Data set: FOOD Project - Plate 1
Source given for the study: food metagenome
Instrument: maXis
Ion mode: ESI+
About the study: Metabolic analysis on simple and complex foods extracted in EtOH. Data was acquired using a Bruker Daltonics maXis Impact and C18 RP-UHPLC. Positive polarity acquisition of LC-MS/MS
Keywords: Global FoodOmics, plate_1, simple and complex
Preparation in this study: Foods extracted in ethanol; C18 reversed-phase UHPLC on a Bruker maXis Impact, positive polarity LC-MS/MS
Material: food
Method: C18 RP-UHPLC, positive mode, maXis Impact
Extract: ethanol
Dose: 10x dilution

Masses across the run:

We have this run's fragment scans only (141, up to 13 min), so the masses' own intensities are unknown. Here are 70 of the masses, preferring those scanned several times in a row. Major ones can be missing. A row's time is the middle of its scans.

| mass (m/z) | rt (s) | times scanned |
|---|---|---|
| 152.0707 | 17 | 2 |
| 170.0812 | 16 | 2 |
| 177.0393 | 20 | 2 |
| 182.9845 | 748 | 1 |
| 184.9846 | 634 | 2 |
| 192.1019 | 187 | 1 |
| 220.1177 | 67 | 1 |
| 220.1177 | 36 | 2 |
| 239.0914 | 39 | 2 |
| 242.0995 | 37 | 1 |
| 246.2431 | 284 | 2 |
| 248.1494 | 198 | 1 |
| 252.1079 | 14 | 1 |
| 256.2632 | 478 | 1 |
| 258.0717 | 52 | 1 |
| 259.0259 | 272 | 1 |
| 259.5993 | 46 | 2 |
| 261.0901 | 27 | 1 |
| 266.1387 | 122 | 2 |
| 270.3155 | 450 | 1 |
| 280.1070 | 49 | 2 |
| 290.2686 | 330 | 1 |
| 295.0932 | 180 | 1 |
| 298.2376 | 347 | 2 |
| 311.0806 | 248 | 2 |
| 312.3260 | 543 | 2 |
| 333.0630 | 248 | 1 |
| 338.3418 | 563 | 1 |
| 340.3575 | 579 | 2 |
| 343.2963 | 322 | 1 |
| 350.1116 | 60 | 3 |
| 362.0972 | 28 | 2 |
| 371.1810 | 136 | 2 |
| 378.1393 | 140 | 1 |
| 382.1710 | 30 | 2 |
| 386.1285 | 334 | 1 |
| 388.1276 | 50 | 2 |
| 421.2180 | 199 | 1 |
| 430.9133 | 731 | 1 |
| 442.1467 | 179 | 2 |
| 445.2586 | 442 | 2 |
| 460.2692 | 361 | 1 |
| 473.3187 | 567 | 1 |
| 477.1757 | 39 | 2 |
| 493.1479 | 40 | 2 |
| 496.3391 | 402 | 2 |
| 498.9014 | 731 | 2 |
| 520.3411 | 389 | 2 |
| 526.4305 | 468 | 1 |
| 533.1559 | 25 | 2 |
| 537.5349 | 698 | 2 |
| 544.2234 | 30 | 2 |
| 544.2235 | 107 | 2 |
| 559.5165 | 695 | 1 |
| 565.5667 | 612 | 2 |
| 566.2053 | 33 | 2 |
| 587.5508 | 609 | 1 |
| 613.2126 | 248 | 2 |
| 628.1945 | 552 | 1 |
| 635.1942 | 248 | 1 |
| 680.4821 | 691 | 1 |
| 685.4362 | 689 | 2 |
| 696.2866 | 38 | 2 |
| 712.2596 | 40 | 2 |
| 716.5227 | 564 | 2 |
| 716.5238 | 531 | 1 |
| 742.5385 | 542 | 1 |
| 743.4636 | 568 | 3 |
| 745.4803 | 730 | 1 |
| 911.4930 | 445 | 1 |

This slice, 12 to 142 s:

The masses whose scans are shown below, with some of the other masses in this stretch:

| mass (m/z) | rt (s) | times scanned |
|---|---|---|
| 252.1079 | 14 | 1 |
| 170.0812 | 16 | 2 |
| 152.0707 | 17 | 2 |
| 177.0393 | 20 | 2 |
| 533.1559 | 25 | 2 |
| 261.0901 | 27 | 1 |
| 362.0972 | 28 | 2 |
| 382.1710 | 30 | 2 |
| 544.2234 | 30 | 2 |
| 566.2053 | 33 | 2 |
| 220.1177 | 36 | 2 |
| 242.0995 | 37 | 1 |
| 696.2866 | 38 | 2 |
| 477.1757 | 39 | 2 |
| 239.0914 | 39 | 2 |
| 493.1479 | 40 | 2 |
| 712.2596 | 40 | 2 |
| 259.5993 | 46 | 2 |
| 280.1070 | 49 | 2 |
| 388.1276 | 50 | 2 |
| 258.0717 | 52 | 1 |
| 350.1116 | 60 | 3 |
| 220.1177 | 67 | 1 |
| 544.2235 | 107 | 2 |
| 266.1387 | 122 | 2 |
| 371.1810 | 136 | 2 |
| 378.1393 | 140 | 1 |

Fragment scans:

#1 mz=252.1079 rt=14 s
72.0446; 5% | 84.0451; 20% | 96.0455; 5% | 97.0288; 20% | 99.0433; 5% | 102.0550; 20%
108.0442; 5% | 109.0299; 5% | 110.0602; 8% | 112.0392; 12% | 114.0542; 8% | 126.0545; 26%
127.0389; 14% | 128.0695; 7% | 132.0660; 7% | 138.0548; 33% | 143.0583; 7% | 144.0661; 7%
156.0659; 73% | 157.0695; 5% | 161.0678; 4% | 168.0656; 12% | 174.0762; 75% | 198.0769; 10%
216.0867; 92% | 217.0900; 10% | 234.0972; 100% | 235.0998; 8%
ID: Level 3: related to the [M+H]+ ion of N-Acetyl-D-Mannosamine, CC(=O)NC(C=O)C(O)C(O)C(O)CO, with +CH2O (+30.0106 Da). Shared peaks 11, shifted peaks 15. Formula C9H17NO7, [M+H]+. The formula is firmer than the structure.
Annotated peaks: m/z 72.0446 C3H6NO+; m/z 84.0451 C4H6NO+; m/z 97.0288 C5H5O2+; m/z 99.0433 C5H7O2+; m/z 102.0550 C4H8NO2+; m/z 108.0442 C6H6NO+; m/z 110.0602 C6H8NO+; m/z 112.0392 C5H6NO2+; m/z 114.0542 C5H8NO2+; m/z 126.0545 C6H8NO2+; m/z 127.0389 C6H7O3+; m/z 138.0548 C7H8NO2+; m/z 144.0661 C6H10NO3+; m/z 156.0659 C7H10NO3+; m/z 168.0656 C8H10NO3+; m/z 174.0762 C7H12NO4+ (loss of C2H6O3); m/z 198.0769 C9H12NO4+ (loss of 3 H2O); m/z 216.0867 C9H14NO5+ (loss of 2 H2O); m/z 234.0972 C9H16NO6+ (loss of H2O)

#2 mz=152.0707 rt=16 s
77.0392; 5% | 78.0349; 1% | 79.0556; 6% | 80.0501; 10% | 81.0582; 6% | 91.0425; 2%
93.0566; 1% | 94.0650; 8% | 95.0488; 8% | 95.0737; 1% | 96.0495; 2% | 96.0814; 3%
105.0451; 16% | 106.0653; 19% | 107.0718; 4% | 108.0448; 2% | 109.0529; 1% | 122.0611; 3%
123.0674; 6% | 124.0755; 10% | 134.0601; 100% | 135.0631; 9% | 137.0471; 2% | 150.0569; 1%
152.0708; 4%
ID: Ion formula C8H10NO2+; adduct and structure open.
Annotated peaks: m/z 77.0392 C6H5+ (loss of C2H5NO2); m/z 80.0501 C5H6N+ (loss of C3H4O2); m/z 94.0650 C6H8N+ (loss of C2H2O2); m/z 95.0488 C6H7O+ (loss of C2H3NO); m/z 106.0653 C7H8N+ (loss of CH2O2); m/z 124.0755 C7H10NO+ (loss of CO); m/z 134.0601 C8H8NO+ (loss of H2O); m/z 152.0708 C8H10NO2+ (precursor)

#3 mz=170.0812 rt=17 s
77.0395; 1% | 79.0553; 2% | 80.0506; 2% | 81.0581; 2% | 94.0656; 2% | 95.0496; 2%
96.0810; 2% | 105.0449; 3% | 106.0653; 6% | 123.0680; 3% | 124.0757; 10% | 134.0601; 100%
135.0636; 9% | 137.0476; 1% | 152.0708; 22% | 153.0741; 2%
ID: Putatively pyridoxine (C8H11NO3, [M+H]+): Cc1ncc(CO)c(CO)c1O A positional isomer or stereoisomer could give the same spectrum.
Annotated peaks: m/z 77.0395 C6H5+ (loss of C2H7NO3); m/z 94.0656 C6H8N+ (loss of C2H4O3); m/z 96.0810 C6H10N+ (loss of C2H2O3); m/z 106.0653 C7H8N+ (loss of CH2O2 + H2O); m/z 124.0757 C7H10NO+ (loss of CH2O2); m/z 134.0601 C8H8NO+ (loss of 2 H2O); m/z 152.0708 C8H10NO2+ (loss of H2O)

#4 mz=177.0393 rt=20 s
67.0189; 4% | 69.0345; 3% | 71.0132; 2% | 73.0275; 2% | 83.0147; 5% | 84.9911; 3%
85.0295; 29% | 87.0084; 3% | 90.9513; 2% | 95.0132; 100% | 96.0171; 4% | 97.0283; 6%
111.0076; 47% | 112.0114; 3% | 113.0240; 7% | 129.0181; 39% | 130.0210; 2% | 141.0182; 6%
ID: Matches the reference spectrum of Ascorbic acid. Formula C6H8O6, ion [M+H]+, structure C1(=O)OC(C(O)CO)C(O)=C1O. The isomer OCC(O)c1oc(O)c(O)c1O fits about as well.
Annotated peaks: m/z 69.0345 C4H5O+; m/z 73.0275 C3H5O2+; m/z 95.0132 C5H3O2+; m/z 97.0283 C5H5O2+ (loss of CH4O4); m/z 111.0076 C5H3O3+; m/z 113.0240 C5H5O3+ (loss of CH2O2 + H2O); m/z 129.0181 C5H5O4+ (loss of CH4O2); m/z 141.0182 C6H5O4+ (loss of 2 H2O)

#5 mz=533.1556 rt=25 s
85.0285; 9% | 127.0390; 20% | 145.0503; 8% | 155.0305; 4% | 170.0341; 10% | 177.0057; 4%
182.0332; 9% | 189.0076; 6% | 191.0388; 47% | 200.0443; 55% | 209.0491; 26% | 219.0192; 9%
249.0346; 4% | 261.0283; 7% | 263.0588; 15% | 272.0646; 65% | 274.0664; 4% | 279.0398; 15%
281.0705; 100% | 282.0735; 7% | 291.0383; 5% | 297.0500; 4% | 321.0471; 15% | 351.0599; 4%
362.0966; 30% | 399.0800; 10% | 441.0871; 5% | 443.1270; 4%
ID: Precursor loses C12H20O10 to 209.0491. By mass alone: 127.0390 C6H7O3+, 85.0285 C4H5O2+. Formula: undetermined. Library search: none.

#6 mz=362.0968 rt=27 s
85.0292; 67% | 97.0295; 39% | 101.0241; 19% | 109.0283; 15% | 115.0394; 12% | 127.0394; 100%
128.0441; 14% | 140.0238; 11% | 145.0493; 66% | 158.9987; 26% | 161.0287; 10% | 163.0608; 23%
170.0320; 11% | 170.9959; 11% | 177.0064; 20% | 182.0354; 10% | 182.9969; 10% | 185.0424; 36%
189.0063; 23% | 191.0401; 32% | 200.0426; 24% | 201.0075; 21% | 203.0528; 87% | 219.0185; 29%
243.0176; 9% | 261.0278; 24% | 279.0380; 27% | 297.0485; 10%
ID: By mass alone: 127.0394 C6H7O3+, 115.0394 C5H7O3+, 109.0283 C6H5O2+. Formula: undetermined. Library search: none.

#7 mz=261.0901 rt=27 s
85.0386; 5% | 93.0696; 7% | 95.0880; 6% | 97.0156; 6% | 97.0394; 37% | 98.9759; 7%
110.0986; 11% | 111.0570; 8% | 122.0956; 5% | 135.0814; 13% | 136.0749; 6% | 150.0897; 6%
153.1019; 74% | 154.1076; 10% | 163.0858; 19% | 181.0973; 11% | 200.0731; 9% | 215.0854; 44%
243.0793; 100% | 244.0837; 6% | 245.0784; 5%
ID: C10H17N2O4S+; most likely C10H16N2O4S as [M+H]+. No structure assigned.
Chance of each structure for C10H16N2O4S [M+H]+: Biotin sulfoxide, O=C(O)CCCCC1C2NC(=O)NC2C[S+]1[O-] 46%; something else 54%
Annotated peaks: m/z 93.0696 C7H9+; m/z 97.0394 C4H5N2O+; m/z 122.0956 C8H12N+; m/z 135.0814 C9H11O+; m/z 136.0749 C8H10NO+; m/z 153.1019 C8H13N2O+; m/z 163.0858 C9H11N2O+; m/z 181.0973 C9H13N2O2+ (loss of CH4O2S); m/z 200.0731 C9H14NO2S+ (loss of CH3NO2); m/z 215.0854 C9H15N2O2S+ (loss of CH2O2); m/z 243.0793 C10H15N2O3S+ (loss of H2O)

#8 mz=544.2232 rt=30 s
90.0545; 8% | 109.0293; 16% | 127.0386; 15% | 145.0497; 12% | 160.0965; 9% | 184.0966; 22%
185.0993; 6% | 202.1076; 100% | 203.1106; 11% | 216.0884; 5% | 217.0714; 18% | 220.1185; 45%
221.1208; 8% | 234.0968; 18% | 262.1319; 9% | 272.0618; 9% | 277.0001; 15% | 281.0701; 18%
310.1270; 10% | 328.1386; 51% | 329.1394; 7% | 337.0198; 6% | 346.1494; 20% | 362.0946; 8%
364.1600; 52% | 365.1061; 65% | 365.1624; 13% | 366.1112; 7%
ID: C21H38NO15+; most likely C21H37NO15 as [M+H]+. No structure assigned.
Annotated peaks: m/z 90.0545 C3H8NO2+; m/z 109.0293 C6H5O2+; m/z 127.0386 C6H7O3+; m/z 145.0497 C6H9O4+; m/z 160.0965 C7H14NO3+; m/z 184.0966 C9H14NO3+; m/z 202.1076 C9H16NO4+; m/z 217.0714 C9H13O6+; m/z 220.1185 C9H18NO5+; m/z 234.0968 C9H16NO6+; m/z 272.0618 C7H14NO10+; m/z 346.1494 C15H24NO8+; m/z 362.0946 C10H20NO13+; m/z 364.1600 C15H26NO9+

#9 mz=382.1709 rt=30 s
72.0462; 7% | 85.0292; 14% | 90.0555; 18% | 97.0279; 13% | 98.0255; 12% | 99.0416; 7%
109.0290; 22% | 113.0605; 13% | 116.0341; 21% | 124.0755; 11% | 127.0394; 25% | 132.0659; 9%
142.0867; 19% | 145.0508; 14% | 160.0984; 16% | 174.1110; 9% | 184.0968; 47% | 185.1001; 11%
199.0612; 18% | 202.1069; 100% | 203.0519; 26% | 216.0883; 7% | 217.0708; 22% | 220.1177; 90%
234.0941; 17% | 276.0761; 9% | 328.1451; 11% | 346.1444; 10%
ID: C15H28NO10+; most likely C15H27NO10 as [M+H]+. No structure assigned.
Annotated peaks: m/z 85.0292 C4H5O2+; m/z 90.0555 C3H8NO2+; m/z 97.0279 C5H5O2+; m/z 109.0290 C6H5O2+; m/z 113.0605 C6H9O2+; m/z 116.0341 C4H6NO3+; m/z 124.0755 C7H10NO+; m/z 127.0394 C6H7O3+; m/z 132.0659 C5H10NO3+; m/z 142.0867 C7H12NO2+; m/z 184.0968 C9H14NO3+; m/z 199.0612 C9H11O5+; m/z 202.1069 C9H16NO4+; m/z 217.0708 C9H13O6+; m/z 220.1177 C9H18NO5+

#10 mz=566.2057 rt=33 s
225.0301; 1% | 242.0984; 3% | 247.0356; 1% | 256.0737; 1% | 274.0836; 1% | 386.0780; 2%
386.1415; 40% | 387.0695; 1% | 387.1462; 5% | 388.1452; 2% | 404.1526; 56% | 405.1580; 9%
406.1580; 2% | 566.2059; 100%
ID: Elutes with scan 8, and the two masses fit one molecule, C21H37NO15, as [M+H]+ there and [M+Na]+ here. The ion is then C21H37NNaO15+.
Annotated peaks: m/z 386.1415 C15H25NNaO9+; m/z 404.1526 C15H27NNaO10+; m/z 566.2059 C21H37NNaO15+ (precursor)

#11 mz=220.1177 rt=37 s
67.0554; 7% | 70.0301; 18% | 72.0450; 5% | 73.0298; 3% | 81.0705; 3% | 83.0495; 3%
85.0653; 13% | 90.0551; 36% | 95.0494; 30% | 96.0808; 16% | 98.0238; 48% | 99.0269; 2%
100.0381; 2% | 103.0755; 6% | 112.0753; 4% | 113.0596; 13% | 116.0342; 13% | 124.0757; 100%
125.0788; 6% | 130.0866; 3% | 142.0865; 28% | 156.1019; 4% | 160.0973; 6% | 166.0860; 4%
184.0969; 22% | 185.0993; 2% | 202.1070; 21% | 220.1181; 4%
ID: [M+H]+ of C9H17NO5. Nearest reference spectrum pantothenic acid, CC(C)(CO)C(O)C(=O)NCCC(=O)O; the fit is partial, so an isomer is as likely.
Annotated peaks: m/z 72.0450 C3H6NO+; m/z 81.0705 C6H9+; m/z 83.0495 C5H7O+; m/z 85.0653 C5H9O+; m/z 90.0551 C3H8NO2+; m/z 95.0494 C6H7O+; m/z 96.0808 C6H10N+; m/z 98.0238 C4H4NO2+; m/z 103.0755 C5H11O2+; m/z 112.0753 C6H10NO+; m/z 113.0596 C6H9O2+; m/z 116.0342 C4H6NO3+; m/z 124.0757 C7H10NO+; m/z 142.0865 C7H12NO2+ (loss of C2H6O3); m/z 156.1019 C8H14NO2+ (loss of CH2O2 + H2O); m/z 160.0973 C7H14NO3+ (loss of C2H4O2); m/z 184.0969 C9H14NO3+ (loss of 2 H2O); m/z 202.1070 C9H16NO4+ (loss of H2O); m/z 220.1181 C9H18NO5+ (precursor)

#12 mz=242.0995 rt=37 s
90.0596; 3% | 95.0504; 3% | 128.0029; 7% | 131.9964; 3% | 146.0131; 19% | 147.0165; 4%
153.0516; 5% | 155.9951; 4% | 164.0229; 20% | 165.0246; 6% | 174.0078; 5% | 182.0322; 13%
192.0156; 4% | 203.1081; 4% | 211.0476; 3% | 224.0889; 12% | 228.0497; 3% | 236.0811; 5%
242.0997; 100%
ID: Elutes with scan 11, and together they fit one molecule, C9H17NO5, as [M+H]+ there and [M+Na]+ here. So this ion is probably C9H17NNaO5+.

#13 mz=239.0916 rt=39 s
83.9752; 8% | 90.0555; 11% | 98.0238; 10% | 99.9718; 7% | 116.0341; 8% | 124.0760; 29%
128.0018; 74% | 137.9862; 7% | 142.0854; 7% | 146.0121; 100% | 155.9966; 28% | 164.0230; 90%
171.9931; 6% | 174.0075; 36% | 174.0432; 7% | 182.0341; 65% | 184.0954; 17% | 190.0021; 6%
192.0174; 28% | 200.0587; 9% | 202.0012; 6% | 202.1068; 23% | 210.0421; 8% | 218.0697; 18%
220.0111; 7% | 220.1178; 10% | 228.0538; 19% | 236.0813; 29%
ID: Probably not a sample metabolite as such: calcium adduct ion, CaC6H19N2O5+.

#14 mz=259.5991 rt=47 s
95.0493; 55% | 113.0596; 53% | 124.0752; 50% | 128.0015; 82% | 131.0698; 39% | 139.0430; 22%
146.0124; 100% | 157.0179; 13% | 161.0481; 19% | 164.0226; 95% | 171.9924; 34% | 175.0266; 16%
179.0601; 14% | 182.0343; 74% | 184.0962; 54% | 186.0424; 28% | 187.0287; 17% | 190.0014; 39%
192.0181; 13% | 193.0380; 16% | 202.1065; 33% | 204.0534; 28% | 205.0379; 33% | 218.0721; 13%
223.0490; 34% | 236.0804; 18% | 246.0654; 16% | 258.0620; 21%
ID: Formula: undetermined. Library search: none.

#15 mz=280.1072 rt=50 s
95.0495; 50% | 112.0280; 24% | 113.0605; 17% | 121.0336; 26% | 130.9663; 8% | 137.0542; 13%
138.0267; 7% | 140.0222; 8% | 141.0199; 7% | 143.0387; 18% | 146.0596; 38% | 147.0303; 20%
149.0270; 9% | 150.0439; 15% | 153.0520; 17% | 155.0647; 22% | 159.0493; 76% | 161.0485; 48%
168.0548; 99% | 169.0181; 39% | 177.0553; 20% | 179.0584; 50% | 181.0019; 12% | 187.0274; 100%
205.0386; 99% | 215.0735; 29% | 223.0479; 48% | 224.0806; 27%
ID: By mass alone: 95.0495 C6H7O+. Formula: undetermined. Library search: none.

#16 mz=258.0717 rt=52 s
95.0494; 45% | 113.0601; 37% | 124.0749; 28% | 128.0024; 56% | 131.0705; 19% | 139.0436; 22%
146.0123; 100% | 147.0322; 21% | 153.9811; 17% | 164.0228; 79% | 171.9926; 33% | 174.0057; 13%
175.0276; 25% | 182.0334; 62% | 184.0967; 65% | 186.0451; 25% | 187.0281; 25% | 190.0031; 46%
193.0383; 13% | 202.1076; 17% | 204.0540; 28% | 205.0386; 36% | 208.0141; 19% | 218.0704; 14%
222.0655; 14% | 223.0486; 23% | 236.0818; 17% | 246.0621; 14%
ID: By mass alone: 131.0705 C6H11O3+. Formula: undetermined. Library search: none.

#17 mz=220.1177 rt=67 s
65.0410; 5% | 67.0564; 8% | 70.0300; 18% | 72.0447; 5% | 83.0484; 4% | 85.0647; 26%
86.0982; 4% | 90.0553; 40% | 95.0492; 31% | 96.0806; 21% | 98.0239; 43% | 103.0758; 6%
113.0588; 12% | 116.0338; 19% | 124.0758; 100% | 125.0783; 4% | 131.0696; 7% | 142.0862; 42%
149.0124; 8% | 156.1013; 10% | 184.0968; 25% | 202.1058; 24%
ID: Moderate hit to pantothenic acid, OC(C(=O)NCCC(=O)O)C(C)(C)CO; C9H17NO5 as [M+H]+. The formula is firmer than the structure.
Annotated peaks: m/z 72.0447 C3H6NO+; m/z 83.0484 C5H7O+; m/z 85.0647 C5H9O+; m/z 90.0553 C3H8NO2+; m/z 95.0492 C6H7O+; m/z 96.0806 C6H10N+; m/z 98.0239 C4H4NO2+; m/z 103.0758 C5H11O2+; m/z 113.0588 C6H9O2+; m/z 116.0338 C4H6NO3+; m/z 124.0758 C7H10NO+; m/z 142.0862 C7H12NO2+ (loss of C2H6O3); m/z 156.1013 C8H14NO2+ (loss of CH2O2 + H2O); m/z 184.0968 C9H14NO3+ (loss of 2 H2O)

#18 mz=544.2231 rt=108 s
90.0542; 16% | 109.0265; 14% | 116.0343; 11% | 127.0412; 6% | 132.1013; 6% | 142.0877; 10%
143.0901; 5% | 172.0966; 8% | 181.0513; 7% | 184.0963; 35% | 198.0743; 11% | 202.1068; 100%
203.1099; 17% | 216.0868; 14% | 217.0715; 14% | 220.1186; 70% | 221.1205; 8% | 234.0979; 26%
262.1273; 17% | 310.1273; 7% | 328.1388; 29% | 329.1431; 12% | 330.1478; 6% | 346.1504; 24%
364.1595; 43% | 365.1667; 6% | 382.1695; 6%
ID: C21H38NO15+; most likely C21H37NO15 as [M+H]+. No structure assigned.
Annotated peaks: m/z 90.0542 C3H8NO2+; m/z 116.0343 C4H6NO3+; m/z 132.1013 C6H14NO2+; m/z 172.0966 C8H14NO3+; m/z 184.0963 C9H14NO3+; m/z 202.1068 C9H16NO4+; m/z 216.0868 C9H14NO5+; m/z 217.0715 C9H13O6+; m/z 220.1186 C9H18NO5+; m/z 234.0979 C9H16NO6+; m/z 346.1504 C15H24NO8+; m/z 364.1595 C15H26NO9+; m/z 382.1695 C15H28NO10+

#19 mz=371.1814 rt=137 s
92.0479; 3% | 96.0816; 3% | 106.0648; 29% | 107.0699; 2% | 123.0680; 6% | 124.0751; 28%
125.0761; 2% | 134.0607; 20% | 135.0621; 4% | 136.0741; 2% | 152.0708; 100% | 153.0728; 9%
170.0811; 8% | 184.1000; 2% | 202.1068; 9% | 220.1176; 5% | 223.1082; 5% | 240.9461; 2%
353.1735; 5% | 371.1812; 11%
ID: Best ion formula, uncertain: C17H27N2O7+.
Chance of each structure for C17H26N2O7 [M+H]+: Cc1ncc(COC(=O)CCNC(=O)C(O)C(C)(C)CO)c(CO)c1O (in silico) 14%; Cc1ncc(CO)c(COC(=O)CCNC(=O)C(O)C(C)(C)CO)c1O (in silico) 3%; something else 83%
Annotated peaks: m/z 106.0648 C7H8N+; m/z 124.0751 C7H10NO+; m/z 134.0607 C8H8NO+; m/z 152.0708 C8H10NO2+; m/z 170.0811 C8H12NO3+; m/z 202.1068 C9H16NO4+; m/z 220.1176 C9H18NO5+; m/z 223.1082 C11H15N2O3+; m/z 371.1812 C17H27N2O7+ (precursor)

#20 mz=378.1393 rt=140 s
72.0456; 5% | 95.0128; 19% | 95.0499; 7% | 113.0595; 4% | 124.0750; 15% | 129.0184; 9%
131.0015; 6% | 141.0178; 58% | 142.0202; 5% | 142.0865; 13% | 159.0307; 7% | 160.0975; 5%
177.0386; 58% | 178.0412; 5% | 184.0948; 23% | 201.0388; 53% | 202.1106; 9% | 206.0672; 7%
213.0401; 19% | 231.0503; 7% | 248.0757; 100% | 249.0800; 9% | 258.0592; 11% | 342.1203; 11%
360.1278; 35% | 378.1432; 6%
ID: Best ion formula, uncertain: C15H24NO10+.
Chance of each structure for C15H23NO10 [M+H]+: CC(C)(CO)C(O)C(=O)NCCC(=O)OC1=C(O)C(=O)OC1C(O)CO 23%; CC(=O)NC1C(C)OC(CO)C(OC2OC(C(=O)O)=CC(O)C2O)C1O 6%; something else 71%
Annotated peaks: m/z 95.0128 C5H3O2+; m/z 95.0499 C6H7O+; m/z 113.0595 C6H9O2+; m/z 124.0750 C7H10NO+; m/z 129.0184 C5H5O4+; m/z 141.0178 C6H5O4+; m/z 142.0865 C7H12NO2+; m/z 160.0975 C7H14NO3+; m/z 177.0386 C6H9O6+; m/z 201.0388 C8H9O6+; m/z 213.0401 C9H9O6+; m/z 231.0503 C9H11O7+; m/z 248.0757 C9H14NO7+; m/z 360.1278 C15H22NO9+ (loss of H2O); m/z 378.1432 C15H24NO10+ (precursor)

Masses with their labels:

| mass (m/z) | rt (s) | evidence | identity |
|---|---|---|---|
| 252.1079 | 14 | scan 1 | probably C9H17NO7 [M+H]+ |
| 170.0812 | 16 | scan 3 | putatively pyridoxine, C8H11NO3 [M+H]+ |
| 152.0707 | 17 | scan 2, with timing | probably [M+H-H2O]+ of the molecule that gives 170.0812 (putatively pyridoxine) |
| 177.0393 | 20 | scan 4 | putatively Ascorbic acid or an isomer, C6H8O6 [M+H]+ |
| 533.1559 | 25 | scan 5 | unknown |
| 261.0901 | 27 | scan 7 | probably C10H16N2O4S [M+H]+ |
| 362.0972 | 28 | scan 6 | unknown |
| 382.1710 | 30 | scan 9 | probably C15H27NO10 [M+H]+ |
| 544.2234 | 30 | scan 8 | probably C21H37NO15 [M+H]+ |
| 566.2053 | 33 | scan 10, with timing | probably [M+Na]+ of the molecule that gives 544.2234 (C21H37NO15) |
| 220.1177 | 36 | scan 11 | tentatively pantothenic acid or an isomer, C9H17NO5 [M+H]+ |
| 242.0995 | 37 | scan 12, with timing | probably [M+Na]+ of the molecule that gives 220.1177 (tentatively pantothenic acid or an isomer) |
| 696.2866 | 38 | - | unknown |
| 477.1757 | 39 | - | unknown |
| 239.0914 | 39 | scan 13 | probably a calcium adduct ion |
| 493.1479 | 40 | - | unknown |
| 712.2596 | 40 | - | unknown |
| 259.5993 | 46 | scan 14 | unknown |
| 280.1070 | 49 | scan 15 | unknown |
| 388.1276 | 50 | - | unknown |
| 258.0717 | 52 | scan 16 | unknown |
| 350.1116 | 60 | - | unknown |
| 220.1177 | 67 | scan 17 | tentatively pantothenic acid or an isomer, C9H17NO5 [M+H]+ |
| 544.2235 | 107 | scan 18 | probably C21H37NO15 [M+H]+ |
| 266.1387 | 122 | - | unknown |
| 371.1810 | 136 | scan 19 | tentatively C17H27N2O7+ |
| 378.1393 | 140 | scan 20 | tentatively C15H24NO10+ |

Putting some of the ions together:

- At 16 s, 2 masses probably come from one molecule, putatively pyridoxine (C8H11NO3): 170.0812 [M+H]+ and 152.0707 [M+H-H2O]+.
- At 30 s, 2 masses probably come from one molecule, C21H37NO15: 544.2234 [M+H]+ and 566.2053 [M+Na]+.
- At 36 s, 2 masses probably come from one molecule, tentatively pantothenic acid or an isomer (C9H17NO5): 220.1177 [M+H]+ and 242.0995 [M+Na]+.